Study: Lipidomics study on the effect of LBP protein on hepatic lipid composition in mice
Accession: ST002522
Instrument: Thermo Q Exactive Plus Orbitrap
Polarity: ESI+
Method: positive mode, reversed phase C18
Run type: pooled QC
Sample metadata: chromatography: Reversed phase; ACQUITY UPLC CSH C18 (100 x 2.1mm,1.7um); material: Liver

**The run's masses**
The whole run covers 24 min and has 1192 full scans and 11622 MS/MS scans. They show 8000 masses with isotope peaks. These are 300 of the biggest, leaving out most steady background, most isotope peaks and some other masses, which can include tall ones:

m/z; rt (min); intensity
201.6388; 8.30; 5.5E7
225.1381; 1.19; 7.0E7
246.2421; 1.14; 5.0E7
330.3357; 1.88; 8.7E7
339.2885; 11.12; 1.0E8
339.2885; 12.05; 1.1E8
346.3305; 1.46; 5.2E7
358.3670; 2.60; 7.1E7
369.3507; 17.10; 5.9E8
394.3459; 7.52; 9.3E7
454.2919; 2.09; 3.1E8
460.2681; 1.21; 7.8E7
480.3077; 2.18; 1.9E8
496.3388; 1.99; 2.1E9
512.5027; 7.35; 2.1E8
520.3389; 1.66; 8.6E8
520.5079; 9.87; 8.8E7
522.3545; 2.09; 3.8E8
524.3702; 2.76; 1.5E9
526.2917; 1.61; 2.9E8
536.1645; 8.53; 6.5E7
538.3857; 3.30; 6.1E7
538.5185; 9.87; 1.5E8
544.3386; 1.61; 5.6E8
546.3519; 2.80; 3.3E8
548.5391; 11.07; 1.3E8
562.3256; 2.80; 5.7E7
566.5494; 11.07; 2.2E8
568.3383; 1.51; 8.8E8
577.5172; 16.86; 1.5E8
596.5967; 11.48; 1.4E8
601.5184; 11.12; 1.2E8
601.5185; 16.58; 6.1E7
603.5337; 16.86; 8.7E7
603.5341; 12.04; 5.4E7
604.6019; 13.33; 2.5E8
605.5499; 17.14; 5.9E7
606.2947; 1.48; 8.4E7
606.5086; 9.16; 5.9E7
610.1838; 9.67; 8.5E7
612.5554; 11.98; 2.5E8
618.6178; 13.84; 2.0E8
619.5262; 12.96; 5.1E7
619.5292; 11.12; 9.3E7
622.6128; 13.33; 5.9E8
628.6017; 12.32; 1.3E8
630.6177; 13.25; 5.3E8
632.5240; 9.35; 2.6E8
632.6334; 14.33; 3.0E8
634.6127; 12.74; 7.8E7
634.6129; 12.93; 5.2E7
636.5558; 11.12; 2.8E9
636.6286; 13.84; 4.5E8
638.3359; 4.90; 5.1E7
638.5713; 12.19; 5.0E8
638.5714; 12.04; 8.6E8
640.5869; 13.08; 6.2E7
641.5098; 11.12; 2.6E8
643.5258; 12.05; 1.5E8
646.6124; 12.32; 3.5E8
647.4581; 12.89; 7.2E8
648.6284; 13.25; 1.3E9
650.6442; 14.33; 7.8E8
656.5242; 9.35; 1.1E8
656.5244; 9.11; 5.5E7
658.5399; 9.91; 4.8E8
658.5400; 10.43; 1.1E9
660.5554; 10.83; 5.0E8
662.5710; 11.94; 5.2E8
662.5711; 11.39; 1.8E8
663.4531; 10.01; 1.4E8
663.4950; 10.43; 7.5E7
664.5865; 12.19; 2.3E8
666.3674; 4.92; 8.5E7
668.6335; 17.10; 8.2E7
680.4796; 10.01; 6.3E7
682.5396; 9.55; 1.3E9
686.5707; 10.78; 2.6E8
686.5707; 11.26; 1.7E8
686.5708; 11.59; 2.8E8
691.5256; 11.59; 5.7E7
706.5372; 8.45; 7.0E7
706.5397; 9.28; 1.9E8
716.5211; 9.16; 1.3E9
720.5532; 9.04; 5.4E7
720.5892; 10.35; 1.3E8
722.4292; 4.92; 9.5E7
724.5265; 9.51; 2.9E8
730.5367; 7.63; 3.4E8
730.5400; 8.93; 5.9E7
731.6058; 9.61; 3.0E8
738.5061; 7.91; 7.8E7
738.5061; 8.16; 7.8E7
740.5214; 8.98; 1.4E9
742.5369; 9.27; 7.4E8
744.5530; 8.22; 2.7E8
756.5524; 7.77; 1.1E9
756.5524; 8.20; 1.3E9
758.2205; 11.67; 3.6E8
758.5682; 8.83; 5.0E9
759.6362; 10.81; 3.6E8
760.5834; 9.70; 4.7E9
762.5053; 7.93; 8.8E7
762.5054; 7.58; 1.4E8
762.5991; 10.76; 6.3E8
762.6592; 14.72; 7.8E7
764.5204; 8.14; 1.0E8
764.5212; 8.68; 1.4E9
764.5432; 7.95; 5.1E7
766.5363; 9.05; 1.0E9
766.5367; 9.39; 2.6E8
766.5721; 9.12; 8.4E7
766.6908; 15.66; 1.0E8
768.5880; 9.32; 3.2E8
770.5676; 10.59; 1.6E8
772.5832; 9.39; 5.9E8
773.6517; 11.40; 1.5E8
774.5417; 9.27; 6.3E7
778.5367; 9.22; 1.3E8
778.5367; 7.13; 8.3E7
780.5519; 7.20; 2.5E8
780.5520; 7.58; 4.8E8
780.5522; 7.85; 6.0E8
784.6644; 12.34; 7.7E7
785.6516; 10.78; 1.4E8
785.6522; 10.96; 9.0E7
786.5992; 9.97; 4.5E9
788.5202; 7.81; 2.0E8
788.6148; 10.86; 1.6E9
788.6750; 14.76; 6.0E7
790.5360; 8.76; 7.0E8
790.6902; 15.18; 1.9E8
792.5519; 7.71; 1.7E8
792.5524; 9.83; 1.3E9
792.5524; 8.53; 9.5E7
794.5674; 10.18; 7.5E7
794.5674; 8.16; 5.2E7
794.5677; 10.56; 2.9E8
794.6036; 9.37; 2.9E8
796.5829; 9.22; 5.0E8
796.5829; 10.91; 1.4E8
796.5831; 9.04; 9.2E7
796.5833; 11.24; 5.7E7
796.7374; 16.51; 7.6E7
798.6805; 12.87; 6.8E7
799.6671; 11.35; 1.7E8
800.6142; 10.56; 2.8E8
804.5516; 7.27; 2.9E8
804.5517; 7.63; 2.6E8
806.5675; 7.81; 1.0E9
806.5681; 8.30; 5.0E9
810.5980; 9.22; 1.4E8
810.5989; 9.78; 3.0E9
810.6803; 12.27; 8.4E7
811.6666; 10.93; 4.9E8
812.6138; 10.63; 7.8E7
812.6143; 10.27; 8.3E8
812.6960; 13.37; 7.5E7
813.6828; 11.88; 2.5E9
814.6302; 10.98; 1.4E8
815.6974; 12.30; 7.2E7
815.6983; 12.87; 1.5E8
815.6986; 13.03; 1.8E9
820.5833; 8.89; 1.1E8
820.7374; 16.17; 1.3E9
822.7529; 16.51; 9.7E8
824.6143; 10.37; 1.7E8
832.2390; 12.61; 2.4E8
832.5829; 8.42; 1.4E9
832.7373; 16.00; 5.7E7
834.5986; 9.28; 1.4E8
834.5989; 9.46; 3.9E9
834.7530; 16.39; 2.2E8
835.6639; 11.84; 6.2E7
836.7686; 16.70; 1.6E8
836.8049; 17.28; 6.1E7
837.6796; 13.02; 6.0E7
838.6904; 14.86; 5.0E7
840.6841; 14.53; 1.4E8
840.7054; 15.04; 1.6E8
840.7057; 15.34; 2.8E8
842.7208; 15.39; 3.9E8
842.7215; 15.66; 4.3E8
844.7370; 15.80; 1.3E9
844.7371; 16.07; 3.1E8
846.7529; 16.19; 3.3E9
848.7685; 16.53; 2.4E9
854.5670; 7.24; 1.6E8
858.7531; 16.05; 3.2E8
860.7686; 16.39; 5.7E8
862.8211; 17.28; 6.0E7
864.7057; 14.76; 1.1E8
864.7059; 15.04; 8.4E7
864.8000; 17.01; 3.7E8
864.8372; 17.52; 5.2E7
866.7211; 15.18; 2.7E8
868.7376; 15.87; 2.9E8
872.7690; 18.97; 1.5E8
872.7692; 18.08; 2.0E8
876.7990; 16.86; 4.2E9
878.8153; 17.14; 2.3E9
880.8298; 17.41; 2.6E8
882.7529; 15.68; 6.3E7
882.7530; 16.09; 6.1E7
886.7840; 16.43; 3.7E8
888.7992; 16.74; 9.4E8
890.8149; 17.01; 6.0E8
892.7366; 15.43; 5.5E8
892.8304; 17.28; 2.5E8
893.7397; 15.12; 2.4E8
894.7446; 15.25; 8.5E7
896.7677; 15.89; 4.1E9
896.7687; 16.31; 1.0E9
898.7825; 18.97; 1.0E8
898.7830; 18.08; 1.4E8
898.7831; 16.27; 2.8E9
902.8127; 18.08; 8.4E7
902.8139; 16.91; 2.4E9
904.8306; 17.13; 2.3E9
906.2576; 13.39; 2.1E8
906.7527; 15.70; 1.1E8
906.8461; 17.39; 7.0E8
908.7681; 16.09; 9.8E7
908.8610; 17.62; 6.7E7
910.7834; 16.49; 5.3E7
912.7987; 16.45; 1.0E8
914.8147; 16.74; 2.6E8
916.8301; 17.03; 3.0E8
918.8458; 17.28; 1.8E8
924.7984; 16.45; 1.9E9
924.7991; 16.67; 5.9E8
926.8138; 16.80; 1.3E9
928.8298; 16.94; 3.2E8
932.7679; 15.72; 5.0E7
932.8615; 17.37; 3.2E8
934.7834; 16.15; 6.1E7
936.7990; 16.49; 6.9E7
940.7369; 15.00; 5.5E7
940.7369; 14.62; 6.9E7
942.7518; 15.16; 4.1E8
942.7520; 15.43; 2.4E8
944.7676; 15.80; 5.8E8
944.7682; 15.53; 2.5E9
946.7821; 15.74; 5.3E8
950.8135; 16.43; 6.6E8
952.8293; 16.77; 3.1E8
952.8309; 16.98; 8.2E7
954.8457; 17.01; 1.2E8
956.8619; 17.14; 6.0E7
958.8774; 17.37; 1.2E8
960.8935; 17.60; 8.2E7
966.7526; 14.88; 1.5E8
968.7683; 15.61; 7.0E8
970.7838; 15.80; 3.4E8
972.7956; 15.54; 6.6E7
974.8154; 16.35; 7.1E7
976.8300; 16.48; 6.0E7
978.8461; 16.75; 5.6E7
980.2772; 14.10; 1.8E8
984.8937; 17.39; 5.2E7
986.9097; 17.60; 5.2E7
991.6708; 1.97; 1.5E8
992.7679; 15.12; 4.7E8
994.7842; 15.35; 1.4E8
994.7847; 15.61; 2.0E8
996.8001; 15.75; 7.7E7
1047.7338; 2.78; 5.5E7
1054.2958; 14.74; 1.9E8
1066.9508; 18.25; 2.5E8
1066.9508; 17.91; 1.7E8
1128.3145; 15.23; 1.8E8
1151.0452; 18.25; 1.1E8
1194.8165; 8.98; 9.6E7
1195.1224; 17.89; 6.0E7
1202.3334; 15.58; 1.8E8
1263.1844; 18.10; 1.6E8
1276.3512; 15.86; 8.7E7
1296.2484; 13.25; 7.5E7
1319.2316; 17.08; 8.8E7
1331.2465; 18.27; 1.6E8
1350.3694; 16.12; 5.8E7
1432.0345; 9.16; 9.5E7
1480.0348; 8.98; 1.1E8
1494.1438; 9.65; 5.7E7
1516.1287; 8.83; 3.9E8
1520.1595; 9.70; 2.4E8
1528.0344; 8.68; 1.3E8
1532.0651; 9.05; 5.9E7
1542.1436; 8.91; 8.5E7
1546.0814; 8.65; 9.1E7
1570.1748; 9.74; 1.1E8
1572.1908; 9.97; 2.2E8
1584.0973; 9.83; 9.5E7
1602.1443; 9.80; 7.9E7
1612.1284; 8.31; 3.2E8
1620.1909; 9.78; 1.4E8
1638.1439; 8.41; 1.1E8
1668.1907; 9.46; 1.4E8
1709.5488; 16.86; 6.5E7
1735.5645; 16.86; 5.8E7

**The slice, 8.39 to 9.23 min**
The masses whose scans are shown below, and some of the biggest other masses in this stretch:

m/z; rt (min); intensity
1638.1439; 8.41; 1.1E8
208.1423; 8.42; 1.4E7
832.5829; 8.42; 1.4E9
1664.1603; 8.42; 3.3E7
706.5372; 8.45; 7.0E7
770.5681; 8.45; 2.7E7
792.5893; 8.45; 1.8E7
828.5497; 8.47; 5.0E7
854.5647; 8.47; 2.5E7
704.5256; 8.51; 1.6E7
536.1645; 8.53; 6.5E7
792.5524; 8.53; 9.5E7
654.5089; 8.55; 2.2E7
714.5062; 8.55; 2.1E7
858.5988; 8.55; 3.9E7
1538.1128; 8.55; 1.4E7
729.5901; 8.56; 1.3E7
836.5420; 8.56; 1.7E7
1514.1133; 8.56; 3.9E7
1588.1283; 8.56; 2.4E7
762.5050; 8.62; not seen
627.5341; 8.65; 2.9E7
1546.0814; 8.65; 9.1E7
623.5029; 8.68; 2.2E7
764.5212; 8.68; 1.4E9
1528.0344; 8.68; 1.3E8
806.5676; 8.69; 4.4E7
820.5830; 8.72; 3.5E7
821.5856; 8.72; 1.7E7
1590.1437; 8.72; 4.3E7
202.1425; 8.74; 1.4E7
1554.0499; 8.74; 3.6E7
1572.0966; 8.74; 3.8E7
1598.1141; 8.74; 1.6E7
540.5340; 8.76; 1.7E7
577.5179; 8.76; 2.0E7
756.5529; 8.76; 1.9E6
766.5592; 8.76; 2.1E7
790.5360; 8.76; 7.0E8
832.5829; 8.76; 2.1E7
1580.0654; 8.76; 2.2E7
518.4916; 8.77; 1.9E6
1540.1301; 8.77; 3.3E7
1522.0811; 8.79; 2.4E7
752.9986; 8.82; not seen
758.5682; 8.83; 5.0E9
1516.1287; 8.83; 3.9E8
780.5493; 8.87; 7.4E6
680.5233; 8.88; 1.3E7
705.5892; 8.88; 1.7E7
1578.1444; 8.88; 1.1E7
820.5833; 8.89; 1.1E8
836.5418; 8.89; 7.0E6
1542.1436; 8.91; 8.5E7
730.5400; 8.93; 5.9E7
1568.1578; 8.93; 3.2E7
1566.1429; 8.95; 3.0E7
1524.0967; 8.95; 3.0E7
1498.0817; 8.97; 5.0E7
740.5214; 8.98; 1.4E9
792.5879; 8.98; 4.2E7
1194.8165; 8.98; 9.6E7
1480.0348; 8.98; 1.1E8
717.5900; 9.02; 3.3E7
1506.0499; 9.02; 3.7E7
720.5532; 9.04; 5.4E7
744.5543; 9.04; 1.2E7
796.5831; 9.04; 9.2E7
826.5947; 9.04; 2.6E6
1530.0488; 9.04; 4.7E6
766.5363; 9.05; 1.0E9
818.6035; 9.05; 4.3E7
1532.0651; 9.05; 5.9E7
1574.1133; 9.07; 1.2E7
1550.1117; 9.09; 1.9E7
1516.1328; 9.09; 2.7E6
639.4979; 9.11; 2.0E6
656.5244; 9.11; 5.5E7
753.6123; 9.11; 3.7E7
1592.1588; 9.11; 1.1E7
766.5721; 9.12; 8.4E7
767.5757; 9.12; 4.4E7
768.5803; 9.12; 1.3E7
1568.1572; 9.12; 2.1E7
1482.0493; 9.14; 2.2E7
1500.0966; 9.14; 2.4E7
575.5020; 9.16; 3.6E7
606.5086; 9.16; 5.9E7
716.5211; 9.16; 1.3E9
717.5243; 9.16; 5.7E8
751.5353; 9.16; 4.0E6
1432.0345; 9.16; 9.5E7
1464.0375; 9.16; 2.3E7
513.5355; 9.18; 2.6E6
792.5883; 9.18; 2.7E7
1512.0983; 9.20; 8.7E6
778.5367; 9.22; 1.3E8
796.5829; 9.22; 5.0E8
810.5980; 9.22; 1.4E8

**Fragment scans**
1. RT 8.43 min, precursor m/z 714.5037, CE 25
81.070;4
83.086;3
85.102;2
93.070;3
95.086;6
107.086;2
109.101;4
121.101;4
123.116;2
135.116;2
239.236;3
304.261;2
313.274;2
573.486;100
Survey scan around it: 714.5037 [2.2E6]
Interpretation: PE 34:3, C39H72NO8P, [M+H]+; phosphatidylethanolamine by its class-specific fragments.
Peaks:
  81.070 C6H9+
  95.086 C7H11+
  573.486 C37H65O4+

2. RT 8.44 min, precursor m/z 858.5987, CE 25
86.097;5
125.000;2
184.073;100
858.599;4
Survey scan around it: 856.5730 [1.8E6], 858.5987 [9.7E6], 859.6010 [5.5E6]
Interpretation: Ion C50H85NO8P+, likely [M+H]+ of C50H84NO8P; structure open. Likely class: Glycerophospholipids.
Peaks:
  86.097 C5H12N+
  184.073 C5H15NO4P+
  858.599 precursor

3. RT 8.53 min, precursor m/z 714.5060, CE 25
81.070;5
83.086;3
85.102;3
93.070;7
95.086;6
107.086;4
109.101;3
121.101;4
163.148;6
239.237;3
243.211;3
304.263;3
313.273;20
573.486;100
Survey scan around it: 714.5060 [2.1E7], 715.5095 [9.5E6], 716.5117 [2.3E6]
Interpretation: phosphatidylethanolamine; PE 34:3; C39H72NO8P; [M+H]+. Sum composition; the individual chains are not resolved.
Peaks:
  81.070 C6H9+
  93.070 C7H9+
  95.086 C7H11+
  107.086 C8H11+
  163.148 C12H19+
  313.273 C19H37O3+
  573.486 C37H65O4+

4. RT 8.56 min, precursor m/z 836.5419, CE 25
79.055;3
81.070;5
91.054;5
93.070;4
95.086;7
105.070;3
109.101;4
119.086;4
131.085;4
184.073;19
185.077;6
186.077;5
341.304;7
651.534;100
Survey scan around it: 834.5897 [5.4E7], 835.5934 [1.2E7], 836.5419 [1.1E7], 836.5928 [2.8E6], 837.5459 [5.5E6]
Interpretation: Level 3: PS 40:6 | C46H78NO10P | [M+H]+. Sum composition; the individual chains are not resolved.
Peaks:
  81.070 C6H9+
  91.054 C7H7+
  93.070 C7H9+
  95.086 C7H11+
  109.101 C8H13+
  131.085 C10H11+
  341.304 C21H41O3+

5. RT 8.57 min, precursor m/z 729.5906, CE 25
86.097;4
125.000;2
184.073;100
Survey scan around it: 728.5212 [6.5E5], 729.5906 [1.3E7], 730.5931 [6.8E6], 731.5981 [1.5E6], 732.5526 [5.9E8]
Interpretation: Lipid SM 36:2;O2 (C41H81N2O6P, [M+H]+); chains and positions are not fixed.
Peaks:
  184.073 C5H15NO4P+

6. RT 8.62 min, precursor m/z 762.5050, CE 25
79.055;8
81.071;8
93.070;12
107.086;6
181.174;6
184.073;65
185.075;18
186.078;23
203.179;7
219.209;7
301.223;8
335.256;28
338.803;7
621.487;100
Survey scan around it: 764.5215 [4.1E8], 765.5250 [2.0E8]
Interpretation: Ion formula probably C41H74NNaO8P+. A better scan would help confirm this.
Peaks:
  79.055 C6H7+
  81.071 C6H9+
  93.070 C7H9+
  107.086 C8H11+
  203.179 C15H23+
  335.256 C19H36NaO3+

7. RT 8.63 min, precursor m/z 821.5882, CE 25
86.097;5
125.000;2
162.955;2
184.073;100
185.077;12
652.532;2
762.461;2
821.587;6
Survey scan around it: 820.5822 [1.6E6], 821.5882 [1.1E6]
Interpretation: Ion formula probably C47H83NO8P+.

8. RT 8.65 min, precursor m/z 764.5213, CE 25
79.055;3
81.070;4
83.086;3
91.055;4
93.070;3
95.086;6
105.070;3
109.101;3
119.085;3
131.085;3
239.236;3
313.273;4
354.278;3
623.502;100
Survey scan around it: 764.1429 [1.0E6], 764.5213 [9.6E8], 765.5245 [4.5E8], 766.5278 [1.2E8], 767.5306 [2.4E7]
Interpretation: [M+H]+ of PE 38:6, C43H74NO8P (rule-based lipid annotation).
Peaks:
  81.070 C6H9+
  91.055 C7H7+
  95.086 C7H11+

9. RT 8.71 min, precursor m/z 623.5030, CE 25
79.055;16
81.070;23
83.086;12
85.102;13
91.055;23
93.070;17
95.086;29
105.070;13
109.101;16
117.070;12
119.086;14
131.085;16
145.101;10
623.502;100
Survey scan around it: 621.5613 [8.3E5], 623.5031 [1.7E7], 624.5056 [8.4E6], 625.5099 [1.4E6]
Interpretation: Ion C41H67O4+, likely [M+H-H2O]+ of C41H68O5; structure open. Likely class: Glycerolipids.
Peaks:
  79.055 C6H7+
  81.070 C6H9+
  83.086 C6H11+
  85.102 C6H13+
  91.055 C7H7+
  93.070 C7H9+
  95.086 C7H11+
  105.070 C8H9+
  109.101 C8H13+
  117.070 C9H9+
  119.086 C9H11+
  131.085 C10H11+
  145.101 C11H13+
  623.502 precursor

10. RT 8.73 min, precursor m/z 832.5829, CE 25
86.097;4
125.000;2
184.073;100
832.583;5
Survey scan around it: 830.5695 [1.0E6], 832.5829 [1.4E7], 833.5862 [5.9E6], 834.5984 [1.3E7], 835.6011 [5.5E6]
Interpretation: Ion C48H83NO8P+, likely [M+H]+ of C48H82NO8P; structure open. Likely class: Glycerophospholipids.
Peaks:
  86.097 C5H12N+
  184.073 C5H15NO4P+
  832.583 precursor

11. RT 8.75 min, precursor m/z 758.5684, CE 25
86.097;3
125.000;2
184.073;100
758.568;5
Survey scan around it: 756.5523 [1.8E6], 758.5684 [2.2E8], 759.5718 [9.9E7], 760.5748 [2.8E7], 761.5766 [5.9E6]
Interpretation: Lipid PC 34:2 (C42H80NO8P, [M+H]+); chains and positions are not fixed.
Peaks:
  184.073 C5H15NO4P+
  758.568 precursor

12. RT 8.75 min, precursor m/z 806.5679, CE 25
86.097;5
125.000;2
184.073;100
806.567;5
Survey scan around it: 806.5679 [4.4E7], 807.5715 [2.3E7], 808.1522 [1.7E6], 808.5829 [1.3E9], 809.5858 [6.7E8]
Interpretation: Lipid PC 38:6 (C46H80NO8P, [M+H]+); chains and positions are not fixed.
Peaks:
  86.097 C5H12N+
  184.073 C5H15NO4P+
  806.567 precursor

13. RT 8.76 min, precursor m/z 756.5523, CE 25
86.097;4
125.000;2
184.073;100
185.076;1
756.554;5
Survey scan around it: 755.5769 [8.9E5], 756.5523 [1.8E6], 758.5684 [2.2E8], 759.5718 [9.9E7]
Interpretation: Ion C42H79NO8P+, likely [M+H]+ of C42H78NO8P; structure open. Likely class: Glycerophospholipids.
Peaks:
  184.073 C5H15NO4P+
  756.554 precursor

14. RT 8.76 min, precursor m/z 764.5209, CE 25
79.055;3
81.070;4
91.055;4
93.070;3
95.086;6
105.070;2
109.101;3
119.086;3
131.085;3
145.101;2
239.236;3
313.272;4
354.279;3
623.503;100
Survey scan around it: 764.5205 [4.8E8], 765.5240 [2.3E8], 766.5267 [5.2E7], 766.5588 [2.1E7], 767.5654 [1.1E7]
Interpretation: [M+H]+ of PE 38:6, C43H74NO8P (rule-based lipid annotation). Only the total of carbons and double bonds is known.
Peaks:
  81.070 C6H9+
  95.086 C7H11+

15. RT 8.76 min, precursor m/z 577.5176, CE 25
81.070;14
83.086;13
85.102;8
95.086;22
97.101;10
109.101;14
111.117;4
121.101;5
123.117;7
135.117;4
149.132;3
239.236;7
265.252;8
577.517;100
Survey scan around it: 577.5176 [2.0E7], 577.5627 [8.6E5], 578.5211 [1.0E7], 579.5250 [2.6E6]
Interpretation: Composition C37H69O4+; not identified further. Likely class: Glycerolipids.
Peaks:
  81.070 C6H9+
  83.086 C6H11+
  85.102 C6H13+
  95.086 C7H11+
  97.101 C7H13+
  109.101 C8H13+
  111.117 C8H15+
  121.101 C9H13+
  123.117 C9H15+
  135.117 C10H15+
  149.132 C11H17+
  265.252 C18H33O+
  577.517 precursor

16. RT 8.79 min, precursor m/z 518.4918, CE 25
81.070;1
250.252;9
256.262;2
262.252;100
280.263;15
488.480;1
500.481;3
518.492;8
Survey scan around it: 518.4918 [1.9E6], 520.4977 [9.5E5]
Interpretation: Composition C34H64NO2+; not identified further.

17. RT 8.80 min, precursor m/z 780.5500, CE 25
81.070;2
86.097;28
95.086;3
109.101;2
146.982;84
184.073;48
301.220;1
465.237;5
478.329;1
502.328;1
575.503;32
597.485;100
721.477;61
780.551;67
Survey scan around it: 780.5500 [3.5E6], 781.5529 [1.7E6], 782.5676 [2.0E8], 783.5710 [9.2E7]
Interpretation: Ion C42H80NNaO8P+, likely [M+Na]+ of C42H80NO8P; structure open. Likely class: Glycerophospholipids.
Peaks:
  86.097 C5H12N+
  146.982 C2H5NaO4P+
  465.237 C23H39NaO6P+
  721.477 C39H71NaO8P+
  780.551 precursor

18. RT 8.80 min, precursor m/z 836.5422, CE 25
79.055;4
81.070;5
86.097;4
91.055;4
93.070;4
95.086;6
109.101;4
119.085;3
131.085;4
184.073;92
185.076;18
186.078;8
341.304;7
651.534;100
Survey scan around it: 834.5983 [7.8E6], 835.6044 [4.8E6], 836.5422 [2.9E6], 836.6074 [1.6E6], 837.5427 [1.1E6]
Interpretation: phosphatidylserine; PS 40:6; C46H78NO10P; [M+H]+. Sum composition; the individual chains are not resolved.
Peaks:
  81.070 C6H9+
  91.055 C7H7+
  95.086 C7H11+
  131.085 C10H11+
  341.304 C21H41O3+

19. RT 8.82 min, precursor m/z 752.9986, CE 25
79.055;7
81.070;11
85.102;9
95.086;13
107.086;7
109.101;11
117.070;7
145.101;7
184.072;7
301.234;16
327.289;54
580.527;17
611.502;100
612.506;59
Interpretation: Low-mass fragments fit 145.101 C11H13+, 117.070 C9H9+, 109.101 C8H13+, 107.086 C8H11+, 95.086 C7H11+, 85.102 C6H13+, 81.070 C6H9+, 79.055 C6H7+. No formula scored well. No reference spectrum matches.

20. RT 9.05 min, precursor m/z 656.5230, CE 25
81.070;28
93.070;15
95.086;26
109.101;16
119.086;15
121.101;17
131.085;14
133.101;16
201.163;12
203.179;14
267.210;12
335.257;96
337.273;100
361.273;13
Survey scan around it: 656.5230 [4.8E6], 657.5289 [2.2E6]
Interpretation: diacylglycerol; DG 38:7; C41H66O5; [M+NH4]+.
Peaks:
  81.070 C6H9+
  93.070 C7H9+
  95.086 C7H11+
  109.101 C8H13+
  119.086 C9H11+
  121.101 C9H13+
  131.085 C10H11+
  133.101 C10H13+
  201.163 C15H21+
  267.210 C20H27+
  361.273 C23H37O3+

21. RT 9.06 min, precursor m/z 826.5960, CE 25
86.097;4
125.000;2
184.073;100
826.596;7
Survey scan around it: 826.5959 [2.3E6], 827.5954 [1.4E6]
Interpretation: Likely the lipid PC 38:4;O (C46H84NO9P, [M+H]+).
Peaks:
  184.073 C5H15NO4P+
  826.596 precursor

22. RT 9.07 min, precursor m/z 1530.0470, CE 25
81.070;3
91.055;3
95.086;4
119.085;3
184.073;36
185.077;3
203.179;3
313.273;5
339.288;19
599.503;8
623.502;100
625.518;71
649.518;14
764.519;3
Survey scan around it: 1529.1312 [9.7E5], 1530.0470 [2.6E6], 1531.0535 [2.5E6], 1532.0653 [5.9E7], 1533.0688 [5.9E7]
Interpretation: Ion formula probably C84H152N2NaO16P2+. This ion alone may not settle the call. Much of the strong signal is not assigned to this ion.

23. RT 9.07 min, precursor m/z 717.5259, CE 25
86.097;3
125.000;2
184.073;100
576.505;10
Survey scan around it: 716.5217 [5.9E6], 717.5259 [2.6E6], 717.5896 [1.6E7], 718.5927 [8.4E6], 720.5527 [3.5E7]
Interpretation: Ion formula probably C39H75NO8P+. What was isolated is the M+1 isotope of that ion. The spectrum may be mixed.

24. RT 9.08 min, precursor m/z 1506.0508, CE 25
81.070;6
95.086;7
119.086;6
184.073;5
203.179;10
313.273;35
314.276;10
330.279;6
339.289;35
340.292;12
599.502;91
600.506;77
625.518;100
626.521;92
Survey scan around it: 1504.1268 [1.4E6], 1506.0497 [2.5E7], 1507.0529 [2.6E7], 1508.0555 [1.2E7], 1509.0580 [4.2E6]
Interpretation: Ion formula probably C82H152N2NaO16P2+. This ion alone may not settle the call. Much of the strong signal is not assigned to this ion.

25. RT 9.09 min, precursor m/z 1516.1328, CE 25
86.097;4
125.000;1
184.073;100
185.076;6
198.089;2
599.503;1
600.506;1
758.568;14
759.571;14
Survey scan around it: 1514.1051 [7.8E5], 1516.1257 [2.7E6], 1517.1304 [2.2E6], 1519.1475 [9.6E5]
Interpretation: Likely the lipid PC 34:2 (C42H80NO8P, [2M+H]+). This ion alone may not settle the call.
Peaks:
  184.073 C5H15NO4P+

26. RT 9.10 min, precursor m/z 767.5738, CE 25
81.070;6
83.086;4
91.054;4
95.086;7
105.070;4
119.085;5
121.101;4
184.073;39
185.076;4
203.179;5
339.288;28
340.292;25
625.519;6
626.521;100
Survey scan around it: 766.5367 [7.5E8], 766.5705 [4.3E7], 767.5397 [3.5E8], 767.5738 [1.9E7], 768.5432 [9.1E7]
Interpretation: Ion formula probably C44H81NO7P+. What was isolated is the M+1 isotope of that ion. The spectrum may be mixed.

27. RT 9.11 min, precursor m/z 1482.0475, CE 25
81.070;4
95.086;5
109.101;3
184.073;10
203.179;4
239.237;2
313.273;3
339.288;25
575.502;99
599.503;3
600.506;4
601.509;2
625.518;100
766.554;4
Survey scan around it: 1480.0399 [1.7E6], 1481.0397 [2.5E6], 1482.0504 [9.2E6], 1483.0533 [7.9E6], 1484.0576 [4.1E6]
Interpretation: Ion formula probably C80H152N2NaO16P2+. This ion alone may not settle the call. Much of the strong signal is not assigned to this ion.

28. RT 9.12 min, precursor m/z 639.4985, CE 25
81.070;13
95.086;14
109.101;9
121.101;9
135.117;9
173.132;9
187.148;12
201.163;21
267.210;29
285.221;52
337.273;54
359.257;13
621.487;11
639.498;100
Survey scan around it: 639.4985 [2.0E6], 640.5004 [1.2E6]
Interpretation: Elutes with scan 20, and together they fit one molecule, C41H66O5, as [M+NH4]+ there and [M+H]+ here. That would make the ion C41H67O5+.
Peaks:
  81.070 C6H9+
  95.086 C7H11+
  109.101 C8H13+
  121.101 C9H13+
  135.117 C10H15+
  173.132 C13H17+
  187.148 C14H19+
  201.163 C15H21+
  267.210 C20H27+
  285.221 C20H29O+
  337.273 C21H37O3+
  359.257 C23H35O3+
  621.487 C41H65O4+
  639.498 precursor

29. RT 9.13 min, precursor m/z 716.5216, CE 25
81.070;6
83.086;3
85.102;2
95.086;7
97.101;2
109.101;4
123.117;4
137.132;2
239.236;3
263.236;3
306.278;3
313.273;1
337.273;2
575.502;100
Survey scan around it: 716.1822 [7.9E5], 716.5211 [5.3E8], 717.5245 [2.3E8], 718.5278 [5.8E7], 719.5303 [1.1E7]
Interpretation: Fragments are those of a phosphatidylethanolamine. Mass fits PE 34:2, C39H74NO8P, as [M+H]+. Sum composition; the individual chains are not resolved.
Peaks:
  81.070 C6H9+
  95.086 C7H11+
  109.101 C8H13+
  575.502 C37H67O4+

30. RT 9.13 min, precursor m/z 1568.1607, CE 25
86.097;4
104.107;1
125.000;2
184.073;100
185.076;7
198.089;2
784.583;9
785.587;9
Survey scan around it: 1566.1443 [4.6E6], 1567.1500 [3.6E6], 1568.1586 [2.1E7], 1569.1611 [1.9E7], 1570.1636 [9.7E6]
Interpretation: Likely the lipid PC 36:3 (C44H82NO8P, [2M+H]+). This ion alone may not settle the call.
Peaks:
  184.073 C5H15NO4P+

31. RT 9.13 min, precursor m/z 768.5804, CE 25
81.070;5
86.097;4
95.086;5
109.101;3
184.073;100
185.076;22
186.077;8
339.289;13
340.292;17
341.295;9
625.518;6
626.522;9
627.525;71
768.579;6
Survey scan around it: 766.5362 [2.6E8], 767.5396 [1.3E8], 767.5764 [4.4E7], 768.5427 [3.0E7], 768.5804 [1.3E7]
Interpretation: Ion formula probably C44H81NO7P+. What was isolated is the M+2 isotope of that ion. The spectrum may be mixed.

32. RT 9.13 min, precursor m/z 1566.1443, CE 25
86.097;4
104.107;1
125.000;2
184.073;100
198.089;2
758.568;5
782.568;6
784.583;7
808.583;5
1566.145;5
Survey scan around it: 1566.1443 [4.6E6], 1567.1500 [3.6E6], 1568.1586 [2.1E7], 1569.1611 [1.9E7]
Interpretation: Ion formula probably C86H164N2NaO16P2+.
Peaks:
  86.097 C5H12N+
  1566.145 precursor

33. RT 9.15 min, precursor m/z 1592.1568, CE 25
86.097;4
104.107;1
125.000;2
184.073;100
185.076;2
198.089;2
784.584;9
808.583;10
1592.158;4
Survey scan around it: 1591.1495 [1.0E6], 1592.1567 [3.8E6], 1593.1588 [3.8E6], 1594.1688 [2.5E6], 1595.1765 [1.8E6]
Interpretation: Ion formula probably C90H165N2O16P2+.
Peaks:
  184.073 C5H15NO4P+
  1592.158 precursor

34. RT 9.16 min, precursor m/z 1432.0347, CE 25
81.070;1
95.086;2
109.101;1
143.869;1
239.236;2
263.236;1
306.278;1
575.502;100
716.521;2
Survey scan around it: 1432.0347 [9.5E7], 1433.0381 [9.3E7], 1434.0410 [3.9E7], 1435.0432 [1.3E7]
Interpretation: Appears at about the same time as scan 29, and together they fit one molecule, C39H74NO8P, as [M+H]+ there and [2M+H]+ here. The ion is then C78H149N2O16P2+.

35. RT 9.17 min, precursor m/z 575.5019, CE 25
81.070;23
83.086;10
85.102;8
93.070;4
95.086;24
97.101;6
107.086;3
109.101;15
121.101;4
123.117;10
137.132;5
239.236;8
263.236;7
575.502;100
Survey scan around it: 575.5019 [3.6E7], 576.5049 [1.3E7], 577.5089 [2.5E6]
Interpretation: Ion formula probably C37H67O4+. This spectrum alone may not be enough to confirm it.
Peaks:
  81.070 C6H9+
  83.086 C6H11+
  85.102 C6H13+
  93.070 C7H9+
  95.086 C7H11+
  97.101 C7H13+
  107.086 C8H11+
  109.101 C8H13+
  121.101 C9H13+
  123.117 C9H15+
  137.132 C10H17+
  239.236 C16H31O+
  263.236 C18H31O+
  575.502 precursor

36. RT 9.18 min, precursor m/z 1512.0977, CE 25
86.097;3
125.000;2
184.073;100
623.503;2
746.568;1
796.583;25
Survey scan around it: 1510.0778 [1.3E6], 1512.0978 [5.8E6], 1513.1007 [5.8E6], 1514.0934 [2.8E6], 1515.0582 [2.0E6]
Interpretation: Likely the lipid PC 34:3 (C42H78NO8P, [2M+H]+). This ion alone may not settle the call.
Peaks:
  184.073 C5H15NO4P+

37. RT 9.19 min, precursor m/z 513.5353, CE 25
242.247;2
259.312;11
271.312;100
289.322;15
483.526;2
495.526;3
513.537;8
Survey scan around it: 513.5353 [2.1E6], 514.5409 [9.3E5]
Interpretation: Ranked ion formulas (unconfirmed): C32H69N2O2+ 0.46. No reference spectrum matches.

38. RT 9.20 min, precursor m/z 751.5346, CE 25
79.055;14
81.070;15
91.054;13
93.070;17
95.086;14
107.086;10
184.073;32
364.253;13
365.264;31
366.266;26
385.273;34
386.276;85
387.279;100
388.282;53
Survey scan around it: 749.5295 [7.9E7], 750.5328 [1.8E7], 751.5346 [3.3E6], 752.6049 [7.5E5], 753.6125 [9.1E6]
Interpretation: Low-mass fragments fit 107.086 C8H11+, 95.086 C7H11+, 93.070 C7H9+, 91.054 C7H7+, 81.070 C6H9+, 79.055 C6H7+. No formula scored well. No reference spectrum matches.

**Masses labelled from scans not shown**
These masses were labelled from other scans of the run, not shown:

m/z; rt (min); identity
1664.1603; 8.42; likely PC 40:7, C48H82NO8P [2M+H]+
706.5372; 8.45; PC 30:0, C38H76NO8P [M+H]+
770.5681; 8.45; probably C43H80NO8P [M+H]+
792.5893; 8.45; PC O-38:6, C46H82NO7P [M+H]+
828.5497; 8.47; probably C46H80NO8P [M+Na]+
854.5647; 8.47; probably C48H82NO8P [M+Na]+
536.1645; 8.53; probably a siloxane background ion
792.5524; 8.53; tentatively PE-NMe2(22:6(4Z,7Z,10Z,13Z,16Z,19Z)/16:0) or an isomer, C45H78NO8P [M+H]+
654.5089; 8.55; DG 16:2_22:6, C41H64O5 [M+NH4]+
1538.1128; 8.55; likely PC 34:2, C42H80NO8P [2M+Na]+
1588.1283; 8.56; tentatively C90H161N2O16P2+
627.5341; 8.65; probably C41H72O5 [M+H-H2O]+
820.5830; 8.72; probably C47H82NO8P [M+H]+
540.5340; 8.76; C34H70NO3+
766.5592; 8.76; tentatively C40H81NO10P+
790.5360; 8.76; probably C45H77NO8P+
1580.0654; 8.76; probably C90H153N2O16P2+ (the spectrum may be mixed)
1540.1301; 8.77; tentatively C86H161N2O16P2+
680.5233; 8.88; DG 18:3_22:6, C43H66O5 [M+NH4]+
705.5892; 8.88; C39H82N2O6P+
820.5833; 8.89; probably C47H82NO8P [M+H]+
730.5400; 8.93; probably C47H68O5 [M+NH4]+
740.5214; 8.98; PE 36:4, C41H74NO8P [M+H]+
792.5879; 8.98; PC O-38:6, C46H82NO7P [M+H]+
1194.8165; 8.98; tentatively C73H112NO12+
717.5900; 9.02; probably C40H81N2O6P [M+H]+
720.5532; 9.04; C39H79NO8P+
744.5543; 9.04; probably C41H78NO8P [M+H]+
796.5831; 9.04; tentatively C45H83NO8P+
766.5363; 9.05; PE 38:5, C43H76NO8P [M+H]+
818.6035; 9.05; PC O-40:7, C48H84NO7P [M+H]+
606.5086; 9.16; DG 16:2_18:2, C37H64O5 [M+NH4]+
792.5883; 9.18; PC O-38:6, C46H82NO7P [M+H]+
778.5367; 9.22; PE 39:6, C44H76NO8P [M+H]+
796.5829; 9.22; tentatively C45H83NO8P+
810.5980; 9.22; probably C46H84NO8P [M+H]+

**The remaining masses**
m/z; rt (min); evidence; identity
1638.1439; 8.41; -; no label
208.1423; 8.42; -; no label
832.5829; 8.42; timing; probably [M+H]+ of the molecule that gives 1664.1603 (likely PC 40:7)
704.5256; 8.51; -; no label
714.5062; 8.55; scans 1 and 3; PE 34:3, C39H72NO8P [M+H]+
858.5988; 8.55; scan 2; probably C50H84NO8P [M+H]+
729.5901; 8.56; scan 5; SM 36:2;O2, C41H81N2O6P [M+H]+
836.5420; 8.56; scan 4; PS 40:6, C46H78NO10P [M+H]+
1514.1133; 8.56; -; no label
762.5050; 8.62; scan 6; tentatively C41H74NNaO8P+ (not in the survey scan, so doubtful)
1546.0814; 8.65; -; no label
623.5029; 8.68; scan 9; probably C41H68O5 [M+H-H2O]+
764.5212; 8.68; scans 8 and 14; PE 38:6, C43H74NO8P [M+H]+
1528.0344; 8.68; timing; probably [2M+H]+ of the molecule that gives 764.5212 (PE 38:6)
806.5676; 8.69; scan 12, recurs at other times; PC 38:6, C46H80NO8P [M+H]+ (perhaps background, or a peak's tail)
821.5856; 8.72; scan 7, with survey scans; probably an isotope peak of 820.5830
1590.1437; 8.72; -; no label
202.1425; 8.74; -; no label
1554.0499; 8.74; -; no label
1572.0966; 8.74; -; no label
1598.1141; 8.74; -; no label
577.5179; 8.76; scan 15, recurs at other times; C37H69O4+ (perhaps background, or a peak's tail)
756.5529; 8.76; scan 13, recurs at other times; probably C42H78NO8P [M+H]+ (perhaps background, or a peak's tail)
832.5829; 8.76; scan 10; probably C48H82NO8P [M+H]+
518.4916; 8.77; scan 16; probably C34H64NO2+
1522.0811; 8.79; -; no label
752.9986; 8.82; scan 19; no label
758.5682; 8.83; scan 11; PC 34:2, C42H80NO8P [M+H]+
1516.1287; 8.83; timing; probably [2M+H]+ of the molecule that gives 758.5682 (PC 34:2)
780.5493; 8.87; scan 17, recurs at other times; probably C42H80NO8P [M+Na]+ (perhaps background, or a peak's tail)
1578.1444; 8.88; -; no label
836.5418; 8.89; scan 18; PS 40:6, C46H78NO10P [M+H]+
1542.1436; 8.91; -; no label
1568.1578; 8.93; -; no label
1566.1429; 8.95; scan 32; tentatively C86H164N2NaO16P2+
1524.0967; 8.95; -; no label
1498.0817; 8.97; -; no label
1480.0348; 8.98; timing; probably [2M+H]+ of the molecule that gives 740.5214 (PE 36:4)
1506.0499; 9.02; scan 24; tentatively C82H152N2NaO16P2+ (the spectrum may be mixed)
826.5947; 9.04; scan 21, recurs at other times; likely PC 38:4;O, C46H84NO9P [M+H]+ (perhaps background, or a peak's tail)
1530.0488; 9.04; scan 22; tentatively C84H152N2NaO16P2+ (the spectrum may be mixed)
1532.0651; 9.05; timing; probably [2M+H]+ of the molecule that gives 766.5363 (PE 38:5)
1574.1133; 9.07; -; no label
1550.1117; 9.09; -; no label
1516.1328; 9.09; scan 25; likely PC 34:2, C42H80NO8P [2M+H]+
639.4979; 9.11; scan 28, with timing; probably [M+H]+ of the molecule that gives 656.5244 (DG 38:7)
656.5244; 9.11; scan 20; DG 38:7, C41H66O5 [M+NH4]+
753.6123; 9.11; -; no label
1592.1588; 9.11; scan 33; tentatively C90H165N2O16P2+
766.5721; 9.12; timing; probably [M+H-H2O]+ of the molecule that gives 1568.1572 (likely PC 36:3)
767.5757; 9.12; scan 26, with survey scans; probably an isotope peak of 766.5721
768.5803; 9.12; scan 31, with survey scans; probably an isotope peak of 766.5721
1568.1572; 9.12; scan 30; likely PC 36:3, C44H82NO8P [2M+H]+
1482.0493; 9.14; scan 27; tentatively C80H152N2NaO16P2+ (the spectrum may be mixed)
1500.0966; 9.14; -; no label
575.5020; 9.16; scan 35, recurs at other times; tentatively C37H67O4+ (perhaps background, or a peak's tail)
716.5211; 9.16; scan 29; PE 34:2, C39H74NO8P [M+H]+
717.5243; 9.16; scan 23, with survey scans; probably an isotope peak of 716.5211
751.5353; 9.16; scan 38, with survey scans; probably an isotope peak of 748.5262
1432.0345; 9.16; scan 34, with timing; probably [2M+H]+ of the molecule that gives 716.5211 (PE 34:2)
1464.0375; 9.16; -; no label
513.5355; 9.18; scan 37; no label
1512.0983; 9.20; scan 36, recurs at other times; likely PC 34:3, C42H78NO8P [2M+H]+ (perhaps background, or a peak's tail)

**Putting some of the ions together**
- At 8.42 min, 2 masses probably come from one molecule, likely PC 40:7 (C48H82NO8P): 1664.1603 [2M+H]+ and 832.5829 [M+H]+.
- At 8.68 min, 2 masses probably come from one molecule, PE 38:6 (C43H74NO8P): 764.5212 [M+H]+ and 1528.0344 [2M+H]+.
- At 8.83 min, 2 masses probably come from one molecule, PC 34:2 (C42H80NO8P): 758.5682 [M+H]+ and 1516.1287 [2M+H]+.
- At 8.98 min, 2 masses probably come from one molecule, PE 36:4 (C41H74NO8P): 740.5214 [M+H]+ and 1480.0348 [2M+H]+.
- At 9.05 min, 2 masses probably come from one molecule, PE 38:5 (C43H76NO8P): 766.5363 [M+H]+ and 1532.0651 [2M+H]+.
- At 9.11 min, 2 masses probably come from one molecule, DG 38:7 (C41H66O5): 656.5244 [M+NH4]+ and 639.4979 [M+H]+.
- At 9.12 min, 2 masses probably come from one molecule, likely PC 36:3 (C44H82NO8P): 1568.1572 [2M+H]+ and 766.5721 [M+H-H2O]+.
- At 9.16 min, 2 masses probably come from one molecule, PE 34:2 (C39H74NO8P): 716.5211 [M+H]+ and 1432.0345 [2M+H]+.